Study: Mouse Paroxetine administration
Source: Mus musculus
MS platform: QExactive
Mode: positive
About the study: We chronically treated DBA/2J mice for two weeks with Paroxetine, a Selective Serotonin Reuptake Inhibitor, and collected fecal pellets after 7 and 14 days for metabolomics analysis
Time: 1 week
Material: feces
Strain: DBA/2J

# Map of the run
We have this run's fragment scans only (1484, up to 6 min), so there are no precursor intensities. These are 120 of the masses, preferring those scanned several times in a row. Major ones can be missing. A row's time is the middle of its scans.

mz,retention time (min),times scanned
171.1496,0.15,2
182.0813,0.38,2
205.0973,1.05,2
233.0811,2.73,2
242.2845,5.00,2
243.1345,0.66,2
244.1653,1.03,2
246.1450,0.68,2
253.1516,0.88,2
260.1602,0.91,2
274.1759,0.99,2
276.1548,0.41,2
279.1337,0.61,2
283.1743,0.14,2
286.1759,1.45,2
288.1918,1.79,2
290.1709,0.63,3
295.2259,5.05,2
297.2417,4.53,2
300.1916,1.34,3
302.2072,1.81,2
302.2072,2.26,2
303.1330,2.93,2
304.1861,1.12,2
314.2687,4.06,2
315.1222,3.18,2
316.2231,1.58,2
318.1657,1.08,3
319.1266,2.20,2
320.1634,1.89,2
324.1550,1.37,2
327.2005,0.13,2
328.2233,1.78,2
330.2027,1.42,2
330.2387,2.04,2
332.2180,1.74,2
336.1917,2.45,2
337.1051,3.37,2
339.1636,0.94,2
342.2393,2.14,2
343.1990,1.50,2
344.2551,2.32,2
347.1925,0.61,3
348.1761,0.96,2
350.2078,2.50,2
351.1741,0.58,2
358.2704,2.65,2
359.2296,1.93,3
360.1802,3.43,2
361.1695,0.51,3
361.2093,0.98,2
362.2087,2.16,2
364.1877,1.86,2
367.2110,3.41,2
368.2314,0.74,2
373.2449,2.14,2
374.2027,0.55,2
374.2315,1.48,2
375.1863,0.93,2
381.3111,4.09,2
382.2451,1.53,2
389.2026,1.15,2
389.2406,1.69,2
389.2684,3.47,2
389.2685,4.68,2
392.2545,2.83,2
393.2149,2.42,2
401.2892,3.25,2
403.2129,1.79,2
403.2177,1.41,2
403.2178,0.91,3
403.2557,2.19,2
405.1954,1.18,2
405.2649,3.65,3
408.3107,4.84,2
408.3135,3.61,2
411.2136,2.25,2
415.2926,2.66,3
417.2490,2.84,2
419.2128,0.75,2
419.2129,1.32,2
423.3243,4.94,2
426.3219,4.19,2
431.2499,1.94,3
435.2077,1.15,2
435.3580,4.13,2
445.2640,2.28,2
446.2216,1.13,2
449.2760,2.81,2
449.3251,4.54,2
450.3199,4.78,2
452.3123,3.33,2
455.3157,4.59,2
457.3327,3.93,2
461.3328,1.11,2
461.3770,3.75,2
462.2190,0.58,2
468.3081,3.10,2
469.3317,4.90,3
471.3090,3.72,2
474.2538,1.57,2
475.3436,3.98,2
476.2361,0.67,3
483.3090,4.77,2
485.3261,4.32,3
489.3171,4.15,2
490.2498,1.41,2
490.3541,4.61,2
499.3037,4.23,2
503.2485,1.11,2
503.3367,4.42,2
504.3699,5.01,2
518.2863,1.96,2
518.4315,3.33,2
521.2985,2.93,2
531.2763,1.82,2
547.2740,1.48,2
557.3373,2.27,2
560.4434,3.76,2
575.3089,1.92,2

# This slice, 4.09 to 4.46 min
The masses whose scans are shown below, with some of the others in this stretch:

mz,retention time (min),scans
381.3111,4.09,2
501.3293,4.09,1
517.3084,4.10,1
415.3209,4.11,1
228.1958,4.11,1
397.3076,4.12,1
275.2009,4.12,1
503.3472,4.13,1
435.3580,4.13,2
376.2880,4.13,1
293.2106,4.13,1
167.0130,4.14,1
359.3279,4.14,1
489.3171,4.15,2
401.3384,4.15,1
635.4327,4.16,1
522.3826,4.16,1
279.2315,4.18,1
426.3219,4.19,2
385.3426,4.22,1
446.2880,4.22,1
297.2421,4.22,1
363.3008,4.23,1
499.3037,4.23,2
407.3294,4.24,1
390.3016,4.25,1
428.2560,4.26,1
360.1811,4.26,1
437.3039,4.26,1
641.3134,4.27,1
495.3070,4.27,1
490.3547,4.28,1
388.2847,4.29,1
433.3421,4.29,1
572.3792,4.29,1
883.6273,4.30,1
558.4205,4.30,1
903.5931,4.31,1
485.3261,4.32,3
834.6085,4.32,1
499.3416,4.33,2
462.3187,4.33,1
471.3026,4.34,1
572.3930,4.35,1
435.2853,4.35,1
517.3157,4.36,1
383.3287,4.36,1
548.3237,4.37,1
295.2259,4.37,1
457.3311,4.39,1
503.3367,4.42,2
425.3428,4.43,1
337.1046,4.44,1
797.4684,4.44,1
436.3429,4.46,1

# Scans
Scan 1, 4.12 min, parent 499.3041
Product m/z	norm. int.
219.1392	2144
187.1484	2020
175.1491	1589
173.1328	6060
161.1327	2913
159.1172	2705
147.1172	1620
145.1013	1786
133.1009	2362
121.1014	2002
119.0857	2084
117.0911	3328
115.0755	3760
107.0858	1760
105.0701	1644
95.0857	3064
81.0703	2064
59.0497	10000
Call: Fragments with one fitting formula: 173.1328 C13H17+, 161.1327 C12H17+, 159.1172 C12H15+, 147.1172 C11H15+, 145.1013 C11H13+, 133.1009 C10H13+, 121.1014 C9H13+, 119.0857 C9H11+, 117.0911 C6H13O2+, 115.0755 C6H11O2+, 107.0858 C8H11+, 105.0701 C8H9+, 95.0857 C7H11+, 81.0703 C6H9+, 59.0497 C3H7O+. No confident formula. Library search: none.

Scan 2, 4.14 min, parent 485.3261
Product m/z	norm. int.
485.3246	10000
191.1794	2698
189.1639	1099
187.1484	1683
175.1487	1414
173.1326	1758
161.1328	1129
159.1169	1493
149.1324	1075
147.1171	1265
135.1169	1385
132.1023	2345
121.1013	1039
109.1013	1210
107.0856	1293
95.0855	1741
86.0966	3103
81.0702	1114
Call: Fragments with one fitting formula: 173.1326 C13H17+, 161.1328 C12H17+, 159.1169 C12H15+, 149.1324 C11H17+, 147.1171 C11H15+, 135.1169 C10H15+, 132.1023 C6H14NO2+, 121.1013 C9H13+, 109.1013 C8H13+, 107.0856 C8H11+, 95.0855 C7H11+, 86.0966 C5H12N+, 81.0702 C6H9+. No confident formula. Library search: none.

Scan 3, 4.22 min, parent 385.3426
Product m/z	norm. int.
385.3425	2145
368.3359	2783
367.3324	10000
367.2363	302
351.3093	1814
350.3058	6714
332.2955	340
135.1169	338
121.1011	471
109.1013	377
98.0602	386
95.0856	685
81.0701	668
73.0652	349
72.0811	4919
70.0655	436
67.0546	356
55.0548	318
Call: Ion C22H45N2O3+, likely [M+H]+ of C22H44N2O3; structure open.
Peaks: 385.3425 = C22H45N2O3+ (precursor); 367.3324 = C22H43N2O2+ loss of H2O; 350.3058 = C22H40NO2+ loss of H2O + NH3; 121.1011 = C9H13+; 95.0856 = C7H11+; 81.0701 = C6H9+; 72.0811 = C4H10N+; 70.0655 = C4H8N+

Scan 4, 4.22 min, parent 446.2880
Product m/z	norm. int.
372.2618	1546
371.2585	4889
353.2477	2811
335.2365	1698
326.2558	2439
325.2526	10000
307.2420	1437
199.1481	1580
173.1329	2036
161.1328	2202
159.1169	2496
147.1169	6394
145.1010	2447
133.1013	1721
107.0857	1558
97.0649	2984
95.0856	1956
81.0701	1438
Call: Formula candidates: C26H40NO5+, score 0.73; C24H41NNaO5+, score 0.14. The first would be C26H39NO5 as [M+H]+. If C26H40NO5+: peaks explained: 371.2585 C24H35O3+, 353.2477 C24H33O2+, 335.2365 C24H31O+, 325.2526 C23H33O+, 307.2420 C23H31+, 199.1481 C15H19+, 173.1329 C13H17+, 161.1328 C12H17+, 159.1169 C12H15+, 147.1169 C11H15+, 145.1010 C11H13+, 133.1013 C10H13+, 107.0857 C8H11+, 97.0649 C6H9O+, 95.0856 C7H11+, 81.0701 C6H9+. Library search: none. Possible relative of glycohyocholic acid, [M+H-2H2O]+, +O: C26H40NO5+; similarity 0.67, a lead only.

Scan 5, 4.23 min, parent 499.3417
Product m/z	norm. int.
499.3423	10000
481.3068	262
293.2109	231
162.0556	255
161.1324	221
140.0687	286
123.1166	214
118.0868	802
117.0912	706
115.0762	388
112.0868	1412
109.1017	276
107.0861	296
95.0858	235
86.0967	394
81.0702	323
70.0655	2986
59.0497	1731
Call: Fragments with one fitting formula: 161.1324 C12H17+, 123.1166 C9H15+, 118.0868 C5H12NO2+, 117.0912 C6H13O2+, 115.0762 C6H11O2+, 112.0868 C5H10N3+, 109.1017 C8H13+, 107.0861 C8H11+, 95.0858 C7H11+, 86.0967 C5H12N+, 81.0702 C6H9+, 70.0655 C4H8N+, 59.0497 C3H7O+. No confident formula. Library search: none.

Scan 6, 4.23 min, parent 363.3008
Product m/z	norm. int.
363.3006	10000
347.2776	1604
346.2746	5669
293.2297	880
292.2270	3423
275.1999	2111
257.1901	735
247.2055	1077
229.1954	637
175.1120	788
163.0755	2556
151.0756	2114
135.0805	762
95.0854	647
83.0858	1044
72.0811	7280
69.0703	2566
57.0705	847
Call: Ion formula C22H39N2O2+; adduct and structure open.
Peaks: 363.3006 = C22H39N2O2+ (precursor); 346.2746 = C22H36NO2+ loss of NH3; 292.2270 = C18H30NO2+ loss of C4H9N; 275.1999 = C18H27O2+ loss of C4H12N2; 247.2055 = C17H27O+; 229.1954 = C17H25+; 175.1120 = C12H15O+; 163.0755 = C10H11O2+; 151.0756 = C9H11O2+; 135.0805 = C9H11O+; 95.0854 = C7H11+; 83.0858 = C6H11+; 72.0811 = C4H10N+; 69.0703 = C5H9+; 57.0705 = C4H9+

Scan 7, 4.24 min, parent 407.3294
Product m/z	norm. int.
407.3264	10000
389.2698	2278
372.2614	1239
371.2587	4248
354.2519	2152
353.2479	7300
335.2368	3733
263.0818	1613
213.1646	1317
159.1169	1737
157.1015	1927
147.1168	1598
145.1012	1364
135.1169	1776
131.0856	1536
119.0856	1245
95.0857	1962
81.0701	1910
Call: Tentative composition C24H43N2O3+. Another ion of the same compound would help confirm this.
Peaks: 407.3264 = C24H43N2O3+ (precursor); 213.1646 = C16H21+; 159.1169 = C12H15+; 157.1015 = C12H13+; 147.1168 = C11H15+; 145.1012 = C11H13+; 135.1169 = C10H15+; 131.0856 = C10H11+; 119.0856 = C9H11+; 95.0857 = C7H11+; 81.0701 = C6H9+

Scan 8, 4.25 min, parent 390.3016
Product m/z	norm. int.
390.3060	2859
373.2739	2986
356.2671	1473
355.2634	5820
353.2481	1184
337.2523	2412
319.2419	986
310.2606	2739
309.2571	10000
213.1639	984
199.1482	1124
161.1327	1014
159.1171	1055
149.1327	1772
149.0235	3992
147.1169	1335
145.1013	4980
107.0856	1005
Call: Ion formula C24H40NO3+; adduct and structure open. Likely class: Steroids and steroid derivatives.
Ranked candidates: CC(CCC(=O)O)C1CCC2C3=CCC4CCCCC4(C)C3CC(=O)C21C as [M+NH4]+ (in silico) 0.07; CC(CCC(=O)O)C1CCC2C3CCC4CC(N)CCC4(C)C3CC(=O)C12C as [M+H]+ (in silico) 0.03; other 0.90
Peaks: 373.2739 = C24H37O3+ loss of NH3; 355.2634 = C24H35O2+ loss of H2O + NH3; 337.2523 = C24H33O+ loss of 2 H2O + NH3; 319.2419 = C24H31+; 309.2571 = C23H33+; 213.1639 = C16H21+; 199.1482 = C15H19+; 161.1327 = C12H17+; 159.1171 = C12H15+; 149.1327 = C11H17+; 149.0235 = C8H5O3+; 147.1169 = C11H15+; 145.1013 = C11H13+; 107.0856 = C8H11+

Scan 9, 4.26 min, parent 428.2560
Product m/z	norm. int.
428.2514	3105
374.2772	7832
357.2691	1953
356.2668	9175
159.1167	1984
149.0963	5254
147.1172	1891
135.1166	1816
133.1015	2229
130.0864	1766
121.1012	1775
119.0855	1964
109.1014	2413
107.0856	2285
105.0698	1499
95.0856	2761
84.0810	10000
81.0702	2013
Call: Ion formula C24H39KNO3+; adduct and structure open. Another ion of the same compound would help confirm this.
Peaks: 159.1167 = C12H15+; 149.0963 = C10H13O+; 147.1172 = C11H15+; 135.1166 = C10H15+; 133.1015 = C10H13+; 130.0864 = C6H12NO2+; 121.1012 = C9H13+; 119.0855 = C9H11+; 109.1014 = C8H13+; 107.0856 = C8H11+; 105.0698 = C8H9+; 95.0856 = C7H11+; 84.0810 = C5H10N+; 81.0702 = C6H9+

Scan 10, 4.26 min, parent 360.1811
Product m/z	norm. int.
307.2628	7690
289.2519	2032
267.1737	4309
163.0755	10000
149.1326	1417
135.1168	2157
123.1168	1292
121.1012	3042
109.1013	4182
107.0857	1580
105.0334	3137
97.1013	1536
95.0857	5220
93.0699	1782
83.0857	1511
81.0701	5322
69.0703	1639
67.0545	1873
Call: Ion C20H26NO5+, likely [M+NH4]+ of C20H22O5; structure open. Likely class: Benzene and substituted derivatives.
Peaks: 267.1737 = C19H23O+ loss of CH3NO4; 163.0755 = C10H11O2+; 149.1326 = C11H17+; 135.1168 = C10H15+; 123.1168 = C9H15+; 121.1012 = C9H13+; 109.1013 = C8H13+; 107.0857 = C8H11+; 105.0334 = C7H5O+; 97.1013 = C7H13+; 95.0857 = C7H11+; 93.0699 = C7H9+; 83.0857 = C6H11+; 81.0701 = C6H9+; 69.0703 = C5H9+; 67.0545 = C5H7+

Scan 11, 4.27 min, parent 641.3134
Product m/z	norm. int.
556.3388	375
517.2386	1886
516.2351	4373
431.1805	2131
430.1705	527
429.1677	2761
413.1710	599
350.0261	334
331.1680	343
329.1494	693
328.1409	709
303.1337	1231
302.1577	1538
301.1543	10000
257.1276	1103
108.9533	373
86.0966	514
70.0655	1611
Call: Fragments with one fitting formula: 86.0966 C5H12N+, 70.0655 C4H8N+. No confident formula. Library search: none.

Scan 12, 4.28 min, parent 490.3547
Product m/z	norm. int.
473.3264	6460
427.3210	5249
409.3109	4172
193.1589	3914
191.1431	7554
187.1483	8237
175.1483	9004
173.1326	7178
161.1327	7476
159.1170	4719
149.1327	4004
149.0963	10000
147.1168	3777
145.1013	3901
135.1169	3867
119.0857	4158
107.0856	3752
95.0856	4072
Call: Ion C29H48NO5+, likely [M+NH4]+ of C29H44O5; structure open.
Peaks: 473.3264 = C29H45O5+ loss of NH3; 427.3210 = C28H43O3+ loss of CH5NO2; 409.3109 = C28H41O2+; 193.1589 = C13H21O+; 191.1431 = C13H19O+; 187.1483 = C14H19+; 175.1483 = C13H19+; 173.1326 = C13H17+; 161.1327 = C12H17+; 159.1170 = C12H15+; 149.1327 = C11H17+; 149.0963 = C10H13O+; 147.1168 = C11H15+; 145.1013 = C11H13+; 135.1169 = C10H15+; 119.0857 = C9H11+; 107.0856 = C8H11+; 95.0856 = C7H11+

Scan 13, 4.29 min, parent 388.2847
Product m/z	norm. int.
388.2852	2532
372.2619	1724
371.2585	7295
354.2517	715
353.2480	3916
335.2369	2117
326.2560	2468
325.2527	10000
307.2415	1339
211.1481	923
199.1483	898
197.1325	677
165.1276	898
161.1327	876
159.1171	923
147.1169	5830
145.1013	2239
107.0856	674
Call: Ion formula C24H38NO3+; adduct and structure open. Likely class: Steroids and steroid derivatives.
Peaks: 388.2852 = C24H38NO3+ (precursor); 371.2585 = C24H35O3+ loss of NH3; 353.2480 = C24H33O2+ loss of H2O + NH3; 335.2369 = C24H31O+ loss of 2 H2O + NH3; 325.2527 = C23H33O+ loss of CH5NO2; 307.2415 = C23H31+; 211.1481 = C16H19+; 199.1483 = C15H19+; 197.1325 = C15H17+; 165.1276 = C11H17O+; 161.1327 = C12H17+; 159.1171 = C12H15+; 147.1169 = C11H15+; 145.1013 = C11H13+; 107.0856 = C8H11+

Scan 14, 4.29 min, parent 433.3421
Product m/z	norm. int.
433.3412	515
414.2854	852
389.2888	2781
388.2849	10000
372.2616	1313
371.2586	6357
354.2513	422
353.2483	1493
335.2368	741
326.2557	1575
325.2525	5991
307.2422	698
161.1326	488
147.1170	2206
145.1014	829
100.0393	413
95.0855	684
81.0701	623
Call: Tentative composition C26H45N2O3+.
Peaks: 433.3412 = C26H45N2O3+ (precursor); 388.2849 = C24H38NO3+ loss of C2H7N; 325.2525 = C23H33O+; 307.2422 = C23H31+; 161.1326 = C12H17+; 147.1170 = C11H15+; 145.1014 = C11H13+; 100.0393 = C4H6NO2+; 95.0855 = C7H11+; 81.0701 = C6H9+

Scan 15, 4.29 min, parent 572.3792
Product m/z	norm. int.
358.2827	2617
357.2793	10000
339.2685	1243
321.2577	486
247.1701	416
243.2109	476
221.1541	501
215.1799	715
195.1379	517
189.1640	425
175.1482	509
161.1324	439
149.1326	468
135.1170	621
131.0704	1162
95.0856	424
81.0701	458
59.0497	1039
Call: Ion formula C30H54NO9+; adduct and structure open. Some main peaks are unassigned, so the spectrum may be mixed.

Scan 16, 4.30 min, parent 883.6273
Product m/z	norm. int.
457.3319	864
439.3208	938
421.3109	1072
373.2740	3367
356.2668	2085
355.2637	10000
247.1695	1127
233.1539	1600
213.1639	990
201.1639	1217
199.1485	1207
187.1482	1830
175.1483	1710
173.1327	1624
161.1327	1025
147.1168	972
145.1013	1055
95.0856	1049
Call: Fragments with one fitting formula: 173.1327 C13H17+, 161.1327 C12H17+, 147.1168 C11H15+, 145.1013 C11H13+, 95.0856 C7H11+. No confident formula. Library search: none.

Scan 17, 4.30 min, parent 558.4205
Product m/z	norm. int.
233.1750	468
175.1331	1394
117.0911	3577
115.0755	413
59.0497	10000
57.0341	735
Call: Best structure, with high confidence: PPG (9), CC(O)COC(C)COC(C)COC(C)COC(C)COC(C)COC(C)COC(C)COC(C)CO (C27H56O10, [M+NH4]+). Likely class: Organooxygen compounds.
Ranked candidates for C27H56O10 [M+NH4]+: PPG (9), CC(O)COC(C)COC(C)COC(C)COC(C)COC(C)COC(C)COC(C)COC(C)CO 0.97; other 0.03
Peaks: 233.1750 = C12H25O4+; 175.1331 = C9H19O3+; 117.0911 = C6H13O2+; 115.0755 = C6H11O2+; 59.0497 = C3H7O+; 57.0341 = C3H5O+

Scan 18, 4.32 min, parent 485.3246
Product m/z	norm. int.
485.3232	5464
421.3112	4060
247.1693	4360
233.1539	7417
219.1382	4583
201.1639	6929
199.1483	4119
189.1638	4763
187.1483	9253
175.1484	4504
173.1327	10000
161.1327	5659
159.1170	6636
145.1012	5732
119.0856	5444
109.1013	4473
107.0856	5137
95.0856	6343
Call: Level 3: related to the [M+H-H2O]+ ion of Asiatic Acid, CC1CCC2(C(=O)O)CCC3(C)C(=CCC4C5(C)CC(O)C(O)C(C)(CO)C5CCC43C)C2C1C, with +O -H2 (+13.9793 Da). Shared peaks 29, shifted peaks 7. That gives C30H45O5+. Most simply CH2 oxidized to a carbonyl, position undetermined. The formula is firmer than the structure.
Peaks: 485.3232 = C30H45O5+ (precursor); 421.3112 = C29H41O2+ loss of CH2O2 + H2O; 247.1693 = C16H23O2+; 233.1539 = C15H21O2+; 219.1382 = C14H19O2+; 201.1639 = C15H21+; 199.1483 = C15H19+; 189.1638 = C14H21+; 187.1483 = C14H19+; 175.1484 = C13H19+; 173.1327 = C13H17+; 161.1327 = C12H17+; 159.1170 = C12H15+; 145.1012 = C11H13+; 119.0856 = C9H11+; 109.1013 = C8H13+; 107.0856 = C8H11+; 95.0856 = C7H11+

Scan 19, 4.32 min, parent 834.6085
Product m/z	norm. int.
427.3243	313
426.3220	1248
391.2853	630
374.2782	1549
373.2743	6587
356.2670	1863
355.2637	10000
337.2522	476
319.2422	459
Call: Ion formula C48H84NO10+; adduct and structure open. Likely class: Steroids and steroid derivatives.
Peaks: 426.3220 = C24H44NO5+; 391.2853 = C24H39O4+; 373.2743 = C24H37O3+; 355.2637 = C24H35O2+; 337.2522 = C24H33O+; 319.2422 = C24H31+

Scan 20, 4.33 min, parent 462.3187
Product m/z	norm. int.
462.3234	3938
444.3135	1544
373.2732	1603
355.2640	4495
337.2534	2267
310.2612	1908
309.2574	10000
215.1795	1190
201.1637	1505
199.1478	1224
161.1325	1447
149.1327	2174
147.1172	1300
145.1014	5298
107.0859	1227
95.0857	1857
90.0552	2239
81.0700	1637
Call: Ion C27H44NO5+, likely [M+H]+ of C27H43NO5; structure open. Likely class: Steroids and steroid derivatives.
Peaks: 462.3234 = C27H44NO5+ (precursor); 444.3135 = C27H42NO4+ loss of H2O; 373.2732 = C24H37O3+ loss of C3H7NO2; 355.2640 = C24H35O2+; 337.2534 = C24H33O+; 309.2574 = C23H33+; 215.1795 = C16H23+; 201.1637 = C15H21+; 199.1478 = C15H19+; 161.1325 = C12H17+; 149.1327 = C11H17+; 147.1172 = C11H15+; 145.1014 = C11H13+; 107.0859 = C8H11+; 95.0857 = C7H11+; 90.0552 = C3H8NO2+; 81.0700 = C6H9+

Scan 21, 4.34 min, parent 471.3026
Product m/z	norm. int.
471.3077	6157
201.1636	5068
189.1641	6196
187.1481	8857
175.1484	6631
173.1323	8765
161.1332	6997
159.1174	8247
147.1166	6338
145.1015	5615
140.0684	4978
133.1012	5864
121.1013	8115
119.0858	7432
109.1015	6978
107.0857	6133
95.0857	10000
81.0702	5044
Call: Fragments with one fitting formula: 173.1323 C13H17+, 161.1332 C12H17+, 159.1174 C12H15+, 147.1166 C11H15+, 145.1015 C11H13+, 133.1012 C10H13+, 121.1013 C9H13+, 119.0858 C9H11+, 109.1015 C8H13+, 107.0857 C8H11+, 95.0857 C7H11+, 81.0702 C6H9+. Formula candidates: C29H44O3P+, score 0.15. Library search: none.

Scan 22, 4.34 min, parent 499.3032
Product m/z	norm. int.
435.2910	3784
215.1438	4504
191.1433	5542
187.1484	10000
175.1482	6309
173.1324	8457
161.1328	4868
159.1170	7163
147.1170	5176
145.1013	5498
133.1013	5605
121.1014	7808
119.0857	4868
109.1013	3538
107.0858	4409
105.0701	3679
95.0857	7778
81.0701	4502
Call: Ion formula C30H43O6+; adduct and structure open. Likely class: Prenol lipids.
Peaks: 435.2910 = C29H39O3+ loss of CH2O2 + H2O; 215.1438 = C15H19O+; 191.1433 = C13H19O+; 187.1484 = C14H19+; 175.1482 = C13H19+; 173.1324 = C13H17+; 161.1328 = C12H17+; 159.1170 = C12H15+; 147.1170 = C11H15+; 145.1013 = C11H13+; 133.1013 = C10H13+; 121.1014 = C9H13+; 119.0857 = C9H11+; 109.1013 = C8H13+; 107.0858 = C8H11+; 105.0701 = C8H9+; 95.0857 = C7H11+; 81.0701 = C6H9+

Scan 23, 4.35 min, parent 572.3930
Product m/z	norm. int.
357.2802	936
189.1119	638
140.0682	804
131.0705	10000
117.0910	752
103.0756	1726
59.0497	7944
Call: Fragments with one fitting formula: 131.0705 C6H11O3+, 117.0910 C6H13O2+, 103.0756 C5H11O2+, 59.0497 C3H7O+. Formula candidates: C34H54NO6+, score 0.29. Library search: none.

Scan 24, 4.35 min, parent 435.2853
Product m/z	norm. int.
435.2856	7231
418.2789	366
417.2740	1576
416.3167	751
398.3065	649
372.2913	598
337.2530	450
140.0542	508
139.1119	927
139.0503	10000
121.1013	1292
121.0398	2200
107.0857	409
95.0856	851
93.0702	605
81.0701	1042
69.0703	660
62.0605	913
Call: Ion formula C24H39N2O5+; adduct and structure open.
Peaks: 435.2856 = C24H39N2O5+ (precursor); 417.2740 = C24H37N2O4+ loss of H2O; 139.1119 = C9H15O+; 139.0503 = C6H7N2O2+; 121.1013 = C9H13+; 121.0398 = C6H5N2O+; 107.0857 = C8H11+; 95.0856 = C7H11+; 93.0702 = C7H9+; 81.0701 = C6H9+; 69.0703 = C5H9+; 62.0605 = C2H8NO+

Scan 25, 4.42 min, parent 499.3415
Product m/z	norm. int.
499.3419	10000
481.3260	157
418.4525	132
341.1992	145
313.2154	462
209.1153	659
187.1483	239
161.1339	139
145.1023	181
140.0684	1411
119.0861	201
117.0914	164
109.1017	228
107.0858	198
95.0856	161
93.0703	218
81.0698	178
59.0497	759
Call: Tentative composition C31H47O5+.
Ranked candidates: Fusidic acid, CC(=O)OC1CC2(C)C(CC(O)C3C4(C)CCC(O)C(C)C4CCC32C)C1=C(CCC=C(C)C)C(=O)O as [M+H-H2O]+ 0.10; C=C1CCC2(C(=O)O)CCC3(C)C(=CCC4C5(C)CCC6OC(C)(C)OCC6(O)C5CCC43C)C2C1 as [M+H]+ 0.03; other 0.87
Peaks: 499.3419 = C31H47O5+ (precursor); 313.2154 = C21H29O2+; 187.1483 = C14H19+; 145.1023 = C11H13+; 119.0861 = C9H11+; 117.0914 = C6H13O2+; 109.1017 = C8H13+; 107.0858 = C8H11+; 95.0856 = C7H11+; 93.0703 = C7H9+; 81.0698 = C6H9+; 59.0497 = C3H7O+

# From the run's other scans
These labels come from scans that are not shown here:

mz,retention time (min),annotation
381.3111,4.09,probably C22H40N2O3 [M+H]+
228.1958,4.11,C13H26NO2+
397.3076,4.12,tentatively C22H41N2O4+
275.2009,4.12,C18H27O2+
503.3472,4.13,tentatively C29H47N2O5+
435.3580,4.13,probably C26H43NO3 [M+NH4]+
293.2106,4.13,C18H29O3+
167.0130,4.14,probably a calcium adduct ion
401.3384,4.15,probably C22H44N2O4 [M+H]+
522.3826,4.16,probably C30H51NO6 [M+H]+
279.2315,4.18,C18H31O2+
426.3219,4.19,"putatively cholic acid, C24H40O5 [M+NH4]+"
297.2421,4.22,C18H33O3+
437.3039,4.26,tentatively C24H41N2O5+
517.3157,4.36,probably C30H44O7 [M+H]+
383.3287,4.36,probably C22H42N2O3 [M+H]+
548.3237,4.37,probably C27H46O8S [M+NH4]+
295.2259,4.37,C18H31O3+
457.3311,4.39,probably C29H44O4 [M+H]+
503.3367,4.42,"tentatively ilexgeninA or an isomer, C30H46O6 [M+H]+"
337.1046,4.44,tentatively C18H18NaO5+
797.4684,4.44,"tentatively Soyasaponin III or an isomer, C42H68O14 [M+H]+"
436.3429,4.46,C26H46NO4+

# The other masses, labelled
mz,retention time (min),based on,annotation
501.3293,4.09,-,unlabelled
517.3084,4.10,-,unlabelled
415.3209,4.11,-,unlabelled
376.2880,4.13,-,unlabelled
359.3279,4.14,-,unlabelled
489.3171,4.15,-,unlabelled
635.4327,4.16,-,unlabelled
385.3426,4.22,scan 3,probably C22H44N2O3 [M+H]+
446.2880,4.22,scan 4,unlabelled
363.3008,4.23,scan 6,C22H39N2O2+
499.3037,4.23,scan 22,C30H43O6+
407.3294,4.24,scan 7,tentatively C24H43N2O3+
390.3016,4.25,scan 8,C24H40NO3+
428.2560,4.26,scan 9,probably C24H39KNO3+
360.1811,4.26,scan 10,probably C20H22O5 [M+NH4]+
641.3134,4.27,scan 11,unlabelled
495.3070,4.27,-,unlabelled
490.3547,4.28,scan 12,probably C29H44O5 [M+NH4]+
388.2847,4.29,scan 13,C24H38NO3+
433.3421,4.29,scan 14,tentatively C26H45N2O3+
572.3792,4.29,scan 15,probably C30H54NO9+ (the spectrum may be mixed)
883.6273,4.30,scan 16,unlabelled
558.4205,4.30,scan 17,"PPG (9), C27H56O10 [M+NH4]+, usually a lab contaminant"
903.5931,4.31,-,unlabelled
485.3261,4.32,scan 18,C30H45O5+
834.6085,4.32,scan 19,C48H84NO10+
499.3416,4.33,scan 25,tentatively C31H47O5+
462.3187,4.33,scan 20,probably C27H43NO5 [M+H]+
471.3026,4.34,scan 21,unlabelled
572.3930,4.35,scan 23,unlabelled
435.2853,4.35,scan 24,C24H39N2O5+
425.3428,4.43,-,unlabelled